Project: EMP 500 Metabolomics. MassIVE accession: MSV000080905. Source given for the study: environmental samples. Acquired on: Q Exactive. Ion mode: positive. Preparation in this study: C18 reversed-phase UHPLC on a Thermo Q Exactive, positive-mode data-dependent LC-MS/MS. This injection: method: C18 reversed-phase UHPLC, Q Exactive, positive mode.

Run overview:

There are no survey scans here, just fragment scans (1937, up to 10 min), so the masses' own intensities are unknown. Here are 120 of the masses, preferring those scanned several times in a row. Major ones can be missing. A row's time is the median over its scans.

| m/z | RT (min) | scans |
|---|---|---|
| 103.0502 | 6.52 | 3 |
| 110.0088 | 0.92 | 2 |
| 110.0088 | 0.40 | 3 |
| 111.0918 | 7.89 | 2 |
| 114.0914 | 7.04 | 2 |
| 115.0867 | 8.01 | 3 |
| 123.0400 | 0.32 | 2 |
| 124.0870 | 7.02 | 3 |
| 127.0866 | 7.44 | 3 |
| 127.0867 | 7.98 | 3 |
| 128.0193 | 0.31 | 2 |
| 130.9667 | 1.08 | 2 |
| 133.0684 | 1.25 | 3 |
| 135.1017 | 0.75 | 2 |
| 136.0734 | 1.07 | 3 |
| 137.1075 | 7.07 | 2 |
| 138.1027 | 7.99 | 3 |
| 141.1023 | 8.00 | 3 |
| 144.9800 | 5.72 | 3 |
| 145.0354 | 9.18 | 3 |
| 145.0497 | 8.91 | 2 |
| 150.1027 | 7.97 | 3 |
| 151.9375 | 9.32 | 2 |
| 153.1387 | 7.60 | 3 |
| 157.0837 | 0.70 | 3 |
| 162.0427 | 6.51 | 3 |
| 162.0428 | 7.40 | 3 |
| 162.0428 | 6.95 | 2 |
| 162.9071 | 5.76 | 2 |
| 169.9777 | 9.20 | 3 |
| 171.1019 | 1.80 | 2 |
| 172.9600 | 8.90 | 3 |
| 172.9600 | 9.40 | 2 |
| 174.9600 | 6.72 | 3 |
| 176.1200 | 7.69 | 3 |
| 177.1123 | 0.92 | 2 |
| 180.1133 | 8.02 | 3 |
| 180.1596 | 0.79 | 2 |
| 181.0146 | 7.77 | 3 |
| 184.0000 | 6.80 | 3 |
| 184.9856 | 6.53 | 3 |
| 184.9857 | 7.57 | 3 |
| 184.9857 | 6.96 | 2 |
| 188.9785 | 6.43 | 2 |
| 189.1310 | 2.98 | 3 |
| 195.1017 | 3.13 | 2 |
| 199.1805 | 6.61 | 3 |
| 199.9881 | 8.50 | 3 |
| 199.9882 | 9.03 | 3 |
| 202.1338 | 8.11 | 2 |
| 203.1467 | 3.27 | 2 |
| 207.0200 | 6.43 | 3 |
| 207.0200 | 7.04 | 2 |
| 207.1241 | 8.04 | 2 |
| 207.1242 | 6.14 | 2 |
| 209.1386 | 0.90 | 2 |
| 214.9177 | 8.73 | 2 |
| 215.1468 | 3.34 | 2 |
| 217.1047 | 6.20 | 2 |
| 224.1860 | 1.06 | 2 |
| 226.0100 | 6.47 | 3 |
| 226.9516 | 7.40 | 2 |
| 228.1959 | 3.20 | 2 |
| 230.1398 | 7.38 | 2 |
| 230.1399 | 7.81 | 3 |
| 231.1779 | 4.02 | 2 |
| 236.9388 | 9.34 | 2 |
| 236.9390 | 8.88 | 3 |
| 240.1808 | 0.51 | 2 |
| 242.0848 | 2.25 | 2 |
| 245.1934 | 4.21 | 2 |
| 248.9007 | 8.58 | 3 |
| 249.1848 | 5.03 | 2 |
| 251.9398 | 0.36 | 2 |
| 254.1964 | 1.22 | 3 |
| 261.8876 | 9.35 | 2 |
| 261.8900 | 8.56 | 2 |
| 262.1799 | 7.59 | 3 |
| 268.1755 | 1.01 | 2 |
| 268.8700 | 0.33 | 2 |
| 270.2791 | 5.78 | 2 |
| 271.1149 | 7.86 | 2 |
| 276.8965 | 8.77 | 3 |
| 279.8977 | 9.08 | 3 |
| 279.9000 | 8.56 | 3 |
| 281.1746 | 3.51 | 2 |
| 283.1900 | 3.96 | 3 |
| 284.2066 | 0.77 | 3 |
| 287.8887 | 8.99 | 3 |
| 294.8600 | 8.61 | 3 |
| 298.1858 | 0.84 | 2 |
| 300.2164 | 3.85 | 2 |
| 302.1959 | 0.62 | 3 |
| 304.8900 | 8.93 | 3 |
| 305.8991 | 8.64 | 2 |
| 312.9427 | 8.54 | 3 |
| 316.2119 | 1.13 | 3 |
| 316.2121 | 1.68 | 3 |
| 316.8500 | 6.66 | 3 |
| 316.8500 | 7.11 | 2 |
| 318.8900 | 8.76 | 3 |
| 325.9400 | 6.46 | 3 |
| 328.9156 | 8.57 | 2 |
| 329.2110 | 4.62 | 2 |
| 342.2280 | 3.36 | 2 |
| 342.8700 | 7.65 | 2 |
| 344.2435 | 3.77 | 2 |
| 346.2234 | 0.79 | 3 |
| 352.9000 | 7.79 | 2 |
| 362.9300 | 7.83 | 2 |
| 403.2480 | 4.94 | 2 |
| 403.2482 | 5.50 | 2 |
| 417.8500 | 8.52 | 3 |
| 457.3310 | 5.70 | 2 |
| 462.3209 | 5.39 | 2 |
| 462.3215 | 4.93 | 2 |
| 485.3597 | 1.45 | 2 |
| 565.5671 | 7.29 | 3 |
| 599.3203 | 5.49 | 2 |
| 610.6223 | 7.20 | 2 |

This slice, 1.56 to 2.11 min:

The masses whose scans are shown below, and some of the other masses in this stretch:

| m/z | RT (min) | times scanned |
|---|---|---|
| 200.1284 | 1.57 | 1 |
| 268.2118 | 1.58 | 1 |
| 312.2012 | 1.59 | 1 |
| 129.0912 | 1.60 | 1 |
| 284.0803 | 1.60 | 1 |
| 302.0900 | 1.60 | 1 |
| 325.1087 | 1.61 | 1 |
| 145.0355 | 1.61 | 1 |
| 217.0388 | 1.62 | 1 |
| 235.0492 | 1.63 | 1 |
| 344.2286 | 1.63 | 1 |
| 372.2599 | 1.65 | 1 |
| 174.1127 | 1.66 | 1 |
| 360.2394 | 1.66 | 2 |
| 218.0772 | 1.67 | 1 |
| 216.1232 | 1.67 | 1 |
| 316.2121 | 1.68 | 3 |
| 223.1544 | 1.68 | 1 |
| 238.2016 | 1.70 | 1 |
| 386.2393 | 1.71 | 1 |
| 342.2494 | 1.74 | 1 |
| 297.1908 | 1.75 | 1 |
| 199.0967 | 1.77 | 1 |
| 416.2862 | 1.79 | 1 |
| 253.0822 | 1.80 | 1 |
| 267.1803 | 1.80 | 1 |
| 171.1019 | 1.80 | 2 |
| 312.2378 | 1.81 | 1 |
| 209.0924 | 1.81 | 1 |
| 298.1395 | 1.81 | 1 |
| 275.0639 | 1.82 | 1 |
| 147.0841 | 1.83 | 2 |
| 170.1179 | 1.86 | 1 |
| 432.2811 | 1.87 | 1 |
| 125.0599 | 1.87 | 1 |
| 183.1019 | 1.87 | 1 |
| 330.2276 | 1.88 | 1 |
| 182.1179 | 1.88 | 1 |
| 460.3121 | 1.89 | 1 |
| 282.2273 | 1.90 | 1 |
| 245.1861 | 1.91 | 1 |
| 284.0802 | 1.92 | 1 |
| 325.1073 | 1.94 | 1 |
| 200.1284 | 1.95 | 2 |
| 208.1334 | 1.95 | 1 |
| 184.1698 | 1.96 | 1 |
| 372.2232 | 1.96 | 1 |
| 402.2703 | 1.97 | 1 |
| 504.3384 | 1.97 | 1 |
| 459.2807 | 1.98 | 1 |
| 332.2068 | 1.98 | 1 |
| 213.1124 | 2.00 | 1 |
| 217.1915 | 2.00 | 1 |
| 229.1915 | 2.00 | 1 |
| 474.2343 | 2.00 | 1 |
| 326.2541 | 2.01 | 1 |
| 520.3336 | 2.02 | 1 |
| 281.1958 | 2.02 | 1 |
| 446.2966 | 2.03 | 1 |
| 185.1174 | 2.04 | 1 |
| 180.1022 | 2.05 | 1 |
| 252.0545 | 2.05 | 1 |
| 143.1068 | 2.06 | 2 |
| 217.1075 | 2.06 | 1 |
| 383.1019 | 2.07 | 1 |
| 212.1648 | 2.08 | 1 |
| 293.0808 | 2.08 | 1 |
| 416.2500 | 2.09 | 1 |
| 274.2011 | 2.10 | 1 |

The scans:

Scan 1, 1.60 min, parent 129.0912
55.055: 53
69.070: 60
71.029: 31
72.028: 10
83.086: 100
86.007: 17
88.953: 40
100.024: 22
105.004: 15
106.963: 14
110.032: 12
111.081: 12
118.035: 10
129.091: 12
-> C7H13O2+; most likely C7H12O2 as [M+H]+. No structure assigned.
Fragment ions:
129.091 precursor
111.081 C7H11O+
83.086 C6H11+
69.070 C5H9+
55.055 C4H7+

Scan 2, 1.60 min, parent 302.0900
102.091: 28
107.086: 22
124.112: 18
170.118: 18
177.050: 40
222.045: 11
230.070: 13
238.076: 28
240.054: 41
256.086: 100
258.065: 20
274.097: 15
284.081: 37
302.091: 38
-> Neutral losses: CH2O2 to 256.086. Fragments with one fitting formula: 170.118 C9H16NO2+, 124.112 C8H14N+, 107.086 C8H11+.

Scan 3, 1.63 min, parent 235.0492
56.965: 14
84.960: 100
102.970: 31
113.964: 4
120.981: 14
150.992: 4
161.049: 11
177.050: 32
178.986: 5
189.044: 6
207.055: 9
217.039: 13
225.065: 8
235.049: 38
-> Reads as calcium adduct ion (CaC7H15O6+).

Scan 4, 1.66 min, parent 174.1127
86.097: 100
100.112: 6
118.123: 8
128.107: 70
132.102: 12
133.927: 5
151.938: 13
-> [M+H]+ of C8H15NO3; a weak lead is N-acetyl-l-leucine, CC(=O)NC(CC(C)C)C(=O)O or something close to it. Likely class: Carboxylic acids and derivatives.
Fragment ions:
132.102 C6H14NO2+
128.107 C7H14NO+
118.123 C6H16NO+
100.112 C6H14N+
86.097 C5H12N+

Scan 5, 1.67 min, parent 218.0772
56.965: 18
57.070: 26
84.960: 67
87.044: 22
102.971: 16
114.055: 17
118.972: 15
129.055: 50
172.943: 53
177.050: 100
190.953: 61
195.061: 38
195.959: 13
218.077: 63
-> Elutes with scan 4, and together they fit one molecule, C8H15NO3, as [M+H]+ there and [M+2Na-H]+ here. Going by this scan only: Fragments with one fitting formula: 114.055 C5H8NO2+, 87.044 C4H7O2+.

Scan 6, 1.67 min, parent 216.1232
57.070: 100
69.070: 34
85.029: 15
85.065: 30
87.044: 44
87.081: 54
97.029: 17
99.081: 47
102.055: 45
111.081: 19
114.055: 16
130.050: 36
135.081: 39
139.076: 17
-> Ion formula C10H18NO4+; adduct and structure open.
Fragment ions:
139.076 C8H11O2+
135.081 C9H11O+
130.050 C5H8NO3+
114.055 C5H8NO2+
111.081 C7H11O+
102.055 C4H8NO2+
99.081 C6H11O+
97.029 C5H5O2+
87.081 C5H11O+
87.044 C4H7O2+
85.065 C5H9O+
85.029 C4H5O2+
69.070 C5H9+
57.070 C4H9+

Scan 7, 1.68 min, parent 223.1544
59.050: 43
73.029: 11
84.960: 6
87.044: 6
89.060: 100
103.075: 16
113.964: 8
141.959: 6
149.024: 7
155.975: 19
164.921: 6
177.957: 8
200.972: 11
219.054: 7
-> C10H23O5+; most likely C10H22O5 as [M+H]+. No structure assigned.
Fragment ions:
103.075 C5H11O2+
89.060 C4H9O2+
87.044 C4H7O2+
73.029 C3H5O2+
59.050 C3H7O+

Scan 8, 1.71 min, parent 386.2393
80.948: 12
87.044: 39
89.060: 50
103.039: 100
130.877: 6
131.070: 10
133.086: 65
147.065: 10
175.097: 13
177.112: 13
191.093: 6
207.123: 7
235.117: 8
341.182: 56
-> C16H36NO9+; most likely C16H32O9 as [M+NH4]+. No structure assigned.
Structure candidates for C16H32O9 [M+NH4]+, most likely first:
14% CCOC(=O)COCCOCCOCCOCCOCCOCCO
86% not listed
Fragment ions:
341.182 C14H29O9+
207.123 C9H19O5+
177.112 C8H17O4+
175.097 C8H15O4+
147.065 C6H11O4+
133.086 C6H13O3+
131.070 C6H11O3+
103.039 C4H7O3+
89.060 C4H9O2+
87.044 C4H7O2+

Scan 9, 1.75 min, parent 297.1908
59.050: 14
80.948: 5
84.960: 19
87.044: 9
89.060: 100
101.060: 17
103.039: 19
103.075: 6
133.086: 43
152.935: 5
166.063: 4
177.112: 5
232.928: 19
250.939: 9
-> C13H29O7+; most likely C13H28O7 as [M+H]+. No structure assigned.
Structure candidates for C13H28O7 [M+H]+, most likely first:
14% OCCCOCCOCCOCCOCCOCCO
12% hexaethylene glycol monomethyl ether, COCCOCCOCCOCCOCCOCCO
8% CC(CO)OCCOCCOCCOCCOCCO (in silico)
7% CC(O)COCCOCCOCCOCCOCCO
59% not listed
Fragment ions:
177.112 C8H17O4+
133.086 C6H13O3+
103.075 C5H11O2+
103.039 C4H7O3+
101.060 C5H9O2+
89.060 C4H9O2+
87.044 C4H7O2+
59.050 C3H7O+

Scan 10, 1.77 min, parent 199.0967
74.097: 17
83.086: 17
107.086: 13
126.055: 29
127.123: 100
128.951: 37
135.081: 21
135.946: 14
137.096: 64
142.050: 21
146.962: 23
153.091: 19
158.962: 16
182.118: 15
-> C10H15O4+; most likely C10H14O4 as [M+H]+. No structure assigned. Some main peaks are unassigned, so the spectrum may be mixed.

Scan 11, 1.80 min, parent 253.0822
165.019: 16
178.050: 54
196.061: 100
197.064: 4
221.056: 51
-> Ion formula C11H13N2O5+; adduct and structure open.
Fragment ions:
221.056 C10H9N2O4+
196.061 C9H10NO4+
178.050 C9H8NO3+
165.019 C8H5O4+

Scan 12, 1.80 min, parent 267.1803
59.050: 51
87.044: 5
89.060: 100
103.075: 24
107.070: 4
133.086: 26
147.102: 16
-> Ion formula C12H27O6+; adduct and structure open.
Fragment ions:
147.102 C7H15O3+
133.086 C6H13O3+
107.070 C4H11O3+
103.075 C5H11O2+
89.060 C4H9O2+
87.044 C4H7O2+
59.050 C3H7O+

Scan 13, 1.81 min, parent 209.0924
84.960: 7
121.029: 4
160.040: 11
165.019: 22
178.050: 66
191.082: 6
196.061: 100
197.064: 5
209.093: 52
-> C10H13N2O3+; most likely C10H12N2O3 as [M+H]+. No structure assigned.

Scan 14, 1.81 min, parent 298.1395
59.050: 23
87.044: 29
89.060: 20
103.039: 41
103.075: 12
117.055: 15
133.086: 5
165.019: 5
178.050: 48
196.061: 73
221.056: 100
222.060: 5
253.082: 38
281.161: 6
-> Ranked ion formulas (unconfirmed): C13H20N3O5+, score 0.60. If right, neutral C13H19N3O5, [M+H]+. Assuming C13H20N3O5+: assigned ions: 253.082 C11H13N2O5+, 221.056 C10H9N2O4+, 196.061 C9H10NO4+, 178.050 C9H8NO3+, 165.019 C8H5O4+, 133.086 C6H13O3+, 117.055 C5H9O3+, 103.075 C5H11O2+, 103.039 C4H7O3+, 89.060 C4H9O2+, 87.044 C4H7O2+, 59.050 C3H7O+. Neutral losses: C2H7N to 253.082.

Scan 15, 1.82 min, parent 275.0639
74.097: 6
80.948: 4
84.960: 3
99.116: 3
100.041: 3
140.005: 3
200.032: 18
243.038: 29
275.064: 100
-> C11H12N2NaO5+; most likely C11H12N2O5 as [M+Na]+. No structure assigned. This ion alone may not settle the call.
Fragment ions:
275.064 precursor
243.038 C10H8N2NaO4+
200.032 C9H7NNaO3+

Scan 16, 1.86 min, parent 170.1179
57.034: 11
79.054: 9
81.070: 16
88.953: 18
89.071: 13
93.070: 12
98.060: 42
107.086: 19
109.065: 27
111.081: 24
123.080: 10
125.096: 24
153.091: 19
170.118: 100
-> Ion formula C9H16NO2+; adduct and structure open.
Fragment ions:
170.118 precursor
153.091 C9H13O2+
125.096 C8H13O+
123.080 C8H11O+
111.081 C7H11O+
109.065 C7H9O+
107.086 C8H11+
93.070 C7H9+
81.070 C6H9+
79.054 C6H7+
57.034 C3H5O+

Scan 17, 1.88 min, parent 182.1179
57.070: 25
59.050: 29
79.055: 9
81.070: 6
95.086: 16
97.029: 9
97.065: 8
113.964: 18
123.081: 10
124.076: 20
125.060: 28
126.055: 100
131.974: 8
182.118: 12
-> Ion formula C10H16NO2+; adduct and structure open.
Fragment ions:
182.118 precursor
126.055 C6H8NO2+
125.060 C7H9O2+
124.076 C7H10NO+
123.081 C8H11O+
97.065 C6H9O+
97.029 C5H5O2+
95.086 C7H11+
81.070 C6H9+
79.055 C6H7+
59.050 C3H7O+
57.070 C4H9+

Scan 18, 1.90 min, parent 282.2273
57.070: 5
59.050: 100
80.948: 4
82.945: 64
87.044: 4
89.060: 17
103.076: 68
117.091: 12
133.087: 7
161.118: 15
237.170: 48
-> Ion formula probably C13H32NO5+. Likely class: Organooxygen compounds.
Fragment ions:
237.170 C11H25O5+
133.087 C6H13O3+
117.091 C6H13O2+
103.076 C5H11O2+
89.060 C4H9O2+
87.044 C4H7O2+
59.050 C3H7O+
57.070 C4H9+

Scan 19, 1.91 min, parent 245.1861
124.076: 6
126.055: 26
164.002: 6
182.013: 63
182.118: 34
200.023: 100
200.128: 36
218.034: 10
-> Ion formula probably C12H25N2O3+. Some main peaks are unassigned, so the spectrum may be mixed.

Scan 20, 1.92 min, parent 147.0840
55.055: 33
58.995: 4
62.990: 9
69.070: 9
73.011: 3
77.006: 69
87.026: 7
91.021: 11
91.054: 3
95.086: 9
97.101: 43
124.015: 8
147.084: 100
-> C7H15OS+; most likely C7H14OS as [M+H]+. No structure assigned.
Fragment ions:
147.084 precursor
97.101 C7H13+
95.086 C7H11+
91.021 C3H7OS+
87.026 C4H7S+
77.006 C2H5OS+
73.011 C3H5S+
69.070 C5H9+
62.990 CH3OS+
58.995 C2H3S+
55.055 C4H7+

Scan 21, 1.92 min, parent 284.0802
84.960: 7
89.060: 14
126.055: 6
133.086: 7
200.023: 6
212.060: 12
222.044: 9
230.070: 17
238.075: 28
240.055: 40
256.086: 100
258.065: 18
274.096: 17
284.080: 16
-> Ranked ion formulas (unconfirmed): C9H18NO7S+, score 0.58; C12H15ClN3O3+, score 0.19. If right, neutral C9H17NO7S, [M+H]+. Assuming C9H18NO7S+: assigned ions: 258.065 C7H16NO7S+, 256.086 C8H18NO6S+, 240.055 C7H14NO6S+, 238.075 C8H16NO5S+, 230.070 C6H16NO6S+, 222.044 C7H12NO5S+, 212.060 C6H14NO5S+, 200.023 C4H10NO6S+, 133.086 C6H13O3+, 126.055 C6H8NO2+, 89.060 C4H9O2+. Neutral losses: CO to 256.086, CH2O2 to 238.075.

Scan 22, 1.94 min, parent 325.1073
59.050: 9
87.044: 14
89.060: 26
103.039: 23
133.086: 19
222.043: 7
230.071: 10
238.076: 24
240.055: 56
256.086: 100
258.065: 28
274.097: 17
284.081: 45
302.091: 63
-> Likely metal adduct ion.

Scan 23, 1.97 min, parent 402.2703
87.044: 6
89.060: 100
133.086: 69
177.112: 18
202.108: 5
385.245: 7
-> C17H40NO9+; most likely C17H36O9 as [M+NH4]+. No structure assigned.
Structure candidates for C17H36O9 [M+NH4]+, most likely first:
23% COCCOCCOCCOCCOCCOCCOCCOCCO
6% OCCOCCOCCOCCCOCCOCCOCCOCCO (in silico)
3% OCCOCCOCCCOCCOCCOCCOCCOCCO (in silico)
68% not listed
Fragment ions:
385.245 C17H37O9+
202.108 C9H16NO4+
177.112 C8H17O4+
133.086 C6H13O3+
89.060 C4H9O2+
87.044 C4H7O2+

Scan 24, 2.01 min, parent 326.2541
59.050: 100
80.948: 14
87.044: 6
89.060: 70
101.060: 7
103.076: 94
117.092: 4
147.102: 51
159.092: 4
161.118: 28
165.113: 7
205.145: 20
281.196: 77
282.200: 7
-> Ion formula probably C15H36NO6+.
Fragment ions:
281.196 C13H29O6+
165.113 C7H17O4+
161.118 C8H17O3+
147.102 C7H15O3+
117.092 C6H13O2+
103.076 C5H11O2+
101.060 C5H9O2+
89.060 C4H9O2+
87.044 C4H7O2+
59.050 C3H7O+

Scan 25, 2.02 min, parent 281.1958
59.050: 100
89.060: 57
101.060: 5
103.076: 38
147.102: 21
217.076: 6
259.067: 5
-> C13H29O6+; most likely C13H28O6 as [M+H]+. No structure assigned. Likely class: Organooxygen compounds.
Fragment ions:
147.102 C7H15O3+
103.076 C5H11O2+
101.060 C5H9O2+
89.060 C4H9O2+
59.050 C3H7O+

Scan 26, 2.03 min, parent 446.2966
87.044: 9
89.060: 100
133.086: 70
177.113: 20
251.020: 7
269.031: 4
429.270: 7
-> C19H44NO10+; most likely C19H40O10 as [M+NH4]+. No structure assigned.
Structure candidates for C19H40O10 [M+NH4]+, most likely first:
27% CC(O)COCCOCCOCCOCCOCCOCCOCCOCCO
9% CC(CO)OCCOCCOCCOCCOCCOCCOCCOCCO (in silico)
7% nonaethylene glycol monomethyl ether, COCCOCCOCCOCCOCCOCCOCCOCCOCCO
4% OCCCOCCOCCOCCOCCOCCOCCOCCOCCO (in silico)
53% not listed
Fragment ions:
429.270 C19H41O10+
177.113 C8H17O4+
133.086 C6H13O3+
89.060 C4H9O2+
87.044 C4H7O2+

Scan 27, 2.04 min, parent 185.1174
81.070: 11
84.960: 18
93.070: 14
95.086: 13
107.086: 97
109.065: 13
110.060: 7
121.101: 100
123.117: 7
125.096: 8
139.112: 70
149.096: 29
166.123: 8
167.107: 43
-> Ion formula C10H17O3+; adduct and structure open.
Fragment ions:
167.107 C10H15O2+
149.096 C10H13O+
139.112 C9H15O+
125.096 C8H13O+
123.117 C9H15+
121.101 C9H13+
109.065 C7H9O+
107.086 C8H11+
95.086 C7H11+
93.070 C7H9+
81.070 C6H9+

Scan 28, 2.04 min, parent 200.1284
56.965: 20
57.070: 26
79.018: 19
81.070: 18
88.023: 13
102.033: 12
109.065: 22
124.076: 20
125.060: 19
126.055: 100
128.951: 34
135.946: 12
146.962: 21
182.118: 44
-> C10H18NO3+; most likely C10H17NO3 as [M+H]+. No structure assigned.
Fragment ions:
182.118 C10H16NO2+
126.055 C6H8NO2+
125.060 C7H9O2+
124.076 C7H10NO+
109.065 C7H9O+
102.033 C7H4N+
81.070 C6H9+
79.018 C5H3O+
57.070 C4H9+

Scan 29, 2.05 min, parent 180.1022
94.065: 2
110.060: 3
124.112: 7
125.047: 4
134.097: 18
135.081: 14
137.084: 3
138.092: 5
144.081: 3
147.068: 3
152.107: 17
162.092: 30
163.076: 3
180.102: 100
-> C10H14NO2+; most likely C10H13NO2 as [M+H]+. No structure assigned.
Fragment ions:
180.102 precursor
163.076 C10H11O2+
162.092 C10H12NO+
152.107 C9H14NO+
147.068 C9H9NO+•
144.081 C10H10N+
138.092 C8H12NO+
135.081 C9H11O+
134.097 C9H12N+
125.047 C6H7NO2+•
124.112 C8H14N+
110.060 C6H8NO+
94.065 C6H8N+

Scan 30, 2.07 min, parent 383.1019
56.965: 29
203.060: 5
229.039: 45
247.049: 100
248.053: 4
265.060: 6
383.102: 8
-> Ranked ion formulas (unconfirmed): C15H19N4O6S+, score 0.52. If right, neutral C15H18N4O6S, [M+H]+. Assuming C15H19N4O6S+: fragment formulas: 265.060 C7H13N4O5S+, 247.049 C7H11N4O4S+, 229.039 C7H9N4O3S+.

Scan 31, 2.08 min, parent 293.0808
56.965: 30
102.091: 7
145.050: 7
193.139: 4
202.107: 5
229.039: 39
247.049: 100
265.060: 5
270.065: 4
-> Likely metal adduct ion.

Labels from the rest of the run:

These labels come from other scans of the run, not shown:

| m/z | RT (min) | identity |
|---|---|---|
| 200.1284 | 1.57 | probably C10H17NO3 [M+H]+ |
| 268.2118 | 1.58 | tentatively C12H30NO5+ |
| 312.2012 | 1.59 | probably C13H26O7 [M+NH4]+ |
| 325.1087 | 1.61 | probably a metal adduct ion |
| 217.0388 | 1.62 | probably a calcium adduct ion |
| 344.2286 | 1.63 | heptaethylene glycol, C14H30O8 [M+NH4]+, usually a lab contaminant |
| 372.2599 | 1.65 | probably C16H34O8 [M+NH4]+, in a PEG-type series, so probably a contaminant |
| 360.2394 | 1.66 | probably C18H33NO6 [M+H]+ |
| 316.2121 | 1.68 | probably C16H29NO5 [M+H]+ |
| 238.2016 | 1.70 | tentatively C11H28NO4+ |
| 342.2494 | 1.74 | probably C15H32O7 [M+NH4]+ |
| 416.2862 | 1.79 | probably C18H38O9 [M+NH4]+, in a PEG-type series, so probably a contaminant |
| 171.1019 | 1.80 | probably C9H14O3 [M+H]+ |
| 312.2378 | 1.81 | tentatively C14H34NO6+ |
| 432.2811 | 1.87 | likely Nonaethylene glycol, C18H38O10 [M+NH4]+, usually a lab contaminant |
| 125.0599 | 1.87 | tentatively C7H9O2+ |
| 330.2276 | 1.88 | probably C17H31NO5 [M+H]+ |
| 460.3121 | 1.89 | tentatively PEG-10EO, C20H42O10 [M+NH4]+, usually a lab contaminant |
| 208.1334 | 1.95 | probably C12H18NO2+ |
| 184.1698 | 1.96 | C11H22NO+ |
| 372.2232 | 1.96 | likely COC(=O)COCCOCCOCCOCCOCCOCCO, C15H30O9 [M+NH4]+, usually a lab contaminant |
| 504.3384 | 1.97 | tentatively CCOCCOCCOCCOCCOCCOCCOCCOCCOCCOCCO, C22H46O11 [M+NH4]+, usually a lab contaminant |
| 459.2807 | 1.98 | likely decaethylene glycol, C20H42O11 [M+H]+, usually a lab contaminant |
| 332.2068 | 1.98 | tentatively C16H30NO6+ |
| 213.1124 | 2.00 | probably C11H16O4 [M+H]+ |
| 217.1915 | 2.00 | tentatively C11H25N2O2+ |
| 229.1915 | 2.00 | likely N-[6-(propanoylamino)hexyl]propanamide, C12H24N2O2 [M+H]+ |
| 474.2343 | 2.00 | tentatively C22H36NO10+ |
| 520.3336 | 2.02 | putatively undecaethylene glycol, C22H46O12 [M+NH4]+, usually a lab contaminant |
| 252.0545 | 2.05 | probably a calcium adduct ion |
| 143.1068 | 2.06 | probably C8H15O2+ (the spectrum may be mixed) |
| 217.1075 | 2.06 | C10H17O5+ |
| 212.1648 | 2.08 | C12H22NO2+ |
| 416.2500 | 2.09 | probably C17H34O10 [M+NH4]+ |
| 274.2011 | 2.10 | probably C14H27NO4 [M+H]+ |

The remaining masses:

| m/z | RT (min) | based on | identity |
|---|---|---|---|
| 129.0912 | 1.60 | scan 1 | probably C7H12O2 [M+H]+ |
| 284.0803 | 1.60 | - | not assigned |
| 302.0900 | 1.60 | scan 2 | not assigned |
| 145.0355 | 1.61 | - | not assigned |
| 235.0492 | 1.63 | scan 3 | probably a calcium adduct ion |
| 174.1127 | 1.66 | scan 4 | tentatively N-acetyl-l-leucine or an isomer, C8H15NO3 [M+H]+ |
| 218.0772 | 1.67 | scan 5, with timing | probably [M+2Na-H]+ of the molecule that gives 174.1127 (tentatively N-acetyl-l-leucine or an isomer) |
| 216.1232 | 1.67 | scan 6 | C10H18NO4+ |
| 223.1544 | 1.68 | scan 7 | probably C10H22O5 [M+H]+ |
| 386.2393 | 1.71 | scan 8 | probably C16H32O9 [M+NH4]+ |
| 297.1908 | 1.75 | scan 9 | probably C13H28O7 [M+H]+ |
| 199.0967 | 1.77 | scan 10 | probably C10H14O4 [M+H]+ (the spectrum may be mixed) |
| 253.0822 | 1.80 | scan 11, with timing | probably [M+H]+ of the molecule that gives 275.0639 (C11H12N2O5) |
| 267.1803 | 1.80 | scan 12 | C12H27O6+ |
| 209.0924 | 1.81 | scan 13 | probably C10H12N2O3 [M+H]+ |
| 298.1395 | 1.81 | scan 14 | not assigned |
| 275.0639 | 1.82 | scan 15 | probably C11H12N2O5 [M+Na]+ |
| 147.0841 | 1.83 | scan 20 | probably C7H14OS [M+H]+ |
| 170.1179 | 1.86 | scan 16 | C9H16NO2+ |
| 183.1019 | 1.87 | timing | probably [M+H-NH3]+ of the molecule that gives 200.1284 (C10H17NO3) |
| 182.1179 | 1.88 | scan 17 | C10H16NO2+ |
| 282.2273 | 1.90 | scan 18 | tentatively C13H32NO5+ |
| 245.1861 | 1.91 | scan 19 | tentatively C12H25N2O3+ (the spectrum may be mixed) |
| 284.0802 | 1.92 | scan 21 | not assigned |
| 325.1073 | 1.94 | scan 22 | probably a metal adduct ion |
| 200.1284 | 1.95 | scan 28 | probably C10H17NO3 [M+H]+ |
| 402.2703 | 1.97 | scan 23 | probably C17H36O9 [M+NH4]+ |
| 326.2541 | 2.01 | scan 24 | tentatively C15H36NO6+ |
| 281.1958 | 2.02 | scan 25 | probably C13H28O6 [M+H]+ |
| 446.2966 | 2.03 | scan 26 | probably C19H40O10 [M+NH4]+ |
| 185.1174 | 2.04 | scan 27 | C10H17O3+ |
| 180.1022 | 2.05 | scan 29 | probably C10H13NO2 [M+H]+ |
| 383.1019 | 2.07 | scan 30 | not assigned |
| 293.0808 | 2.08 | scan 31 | probably a metal adduct ion |

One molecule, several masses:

- At 1.66 min, 2 masses probably come from one molecule, tentatively N-acetyl-l-leucine or an isomer (C8H15NO3): 174.1127 [M+H]+ and 218.0772 [M+2Na-H]+.
- At 1.82 min, 2 masses probably come from one molecule, C11H12N2O5: 275.0639 [M+Na]+ and 253.0822 [M+H]+.
- At 1.95 min, 2 masses probably come from one molecule, C10H17NO3: 200.1284 [M+H]+ and 183.1019 [M+H-NH3]+.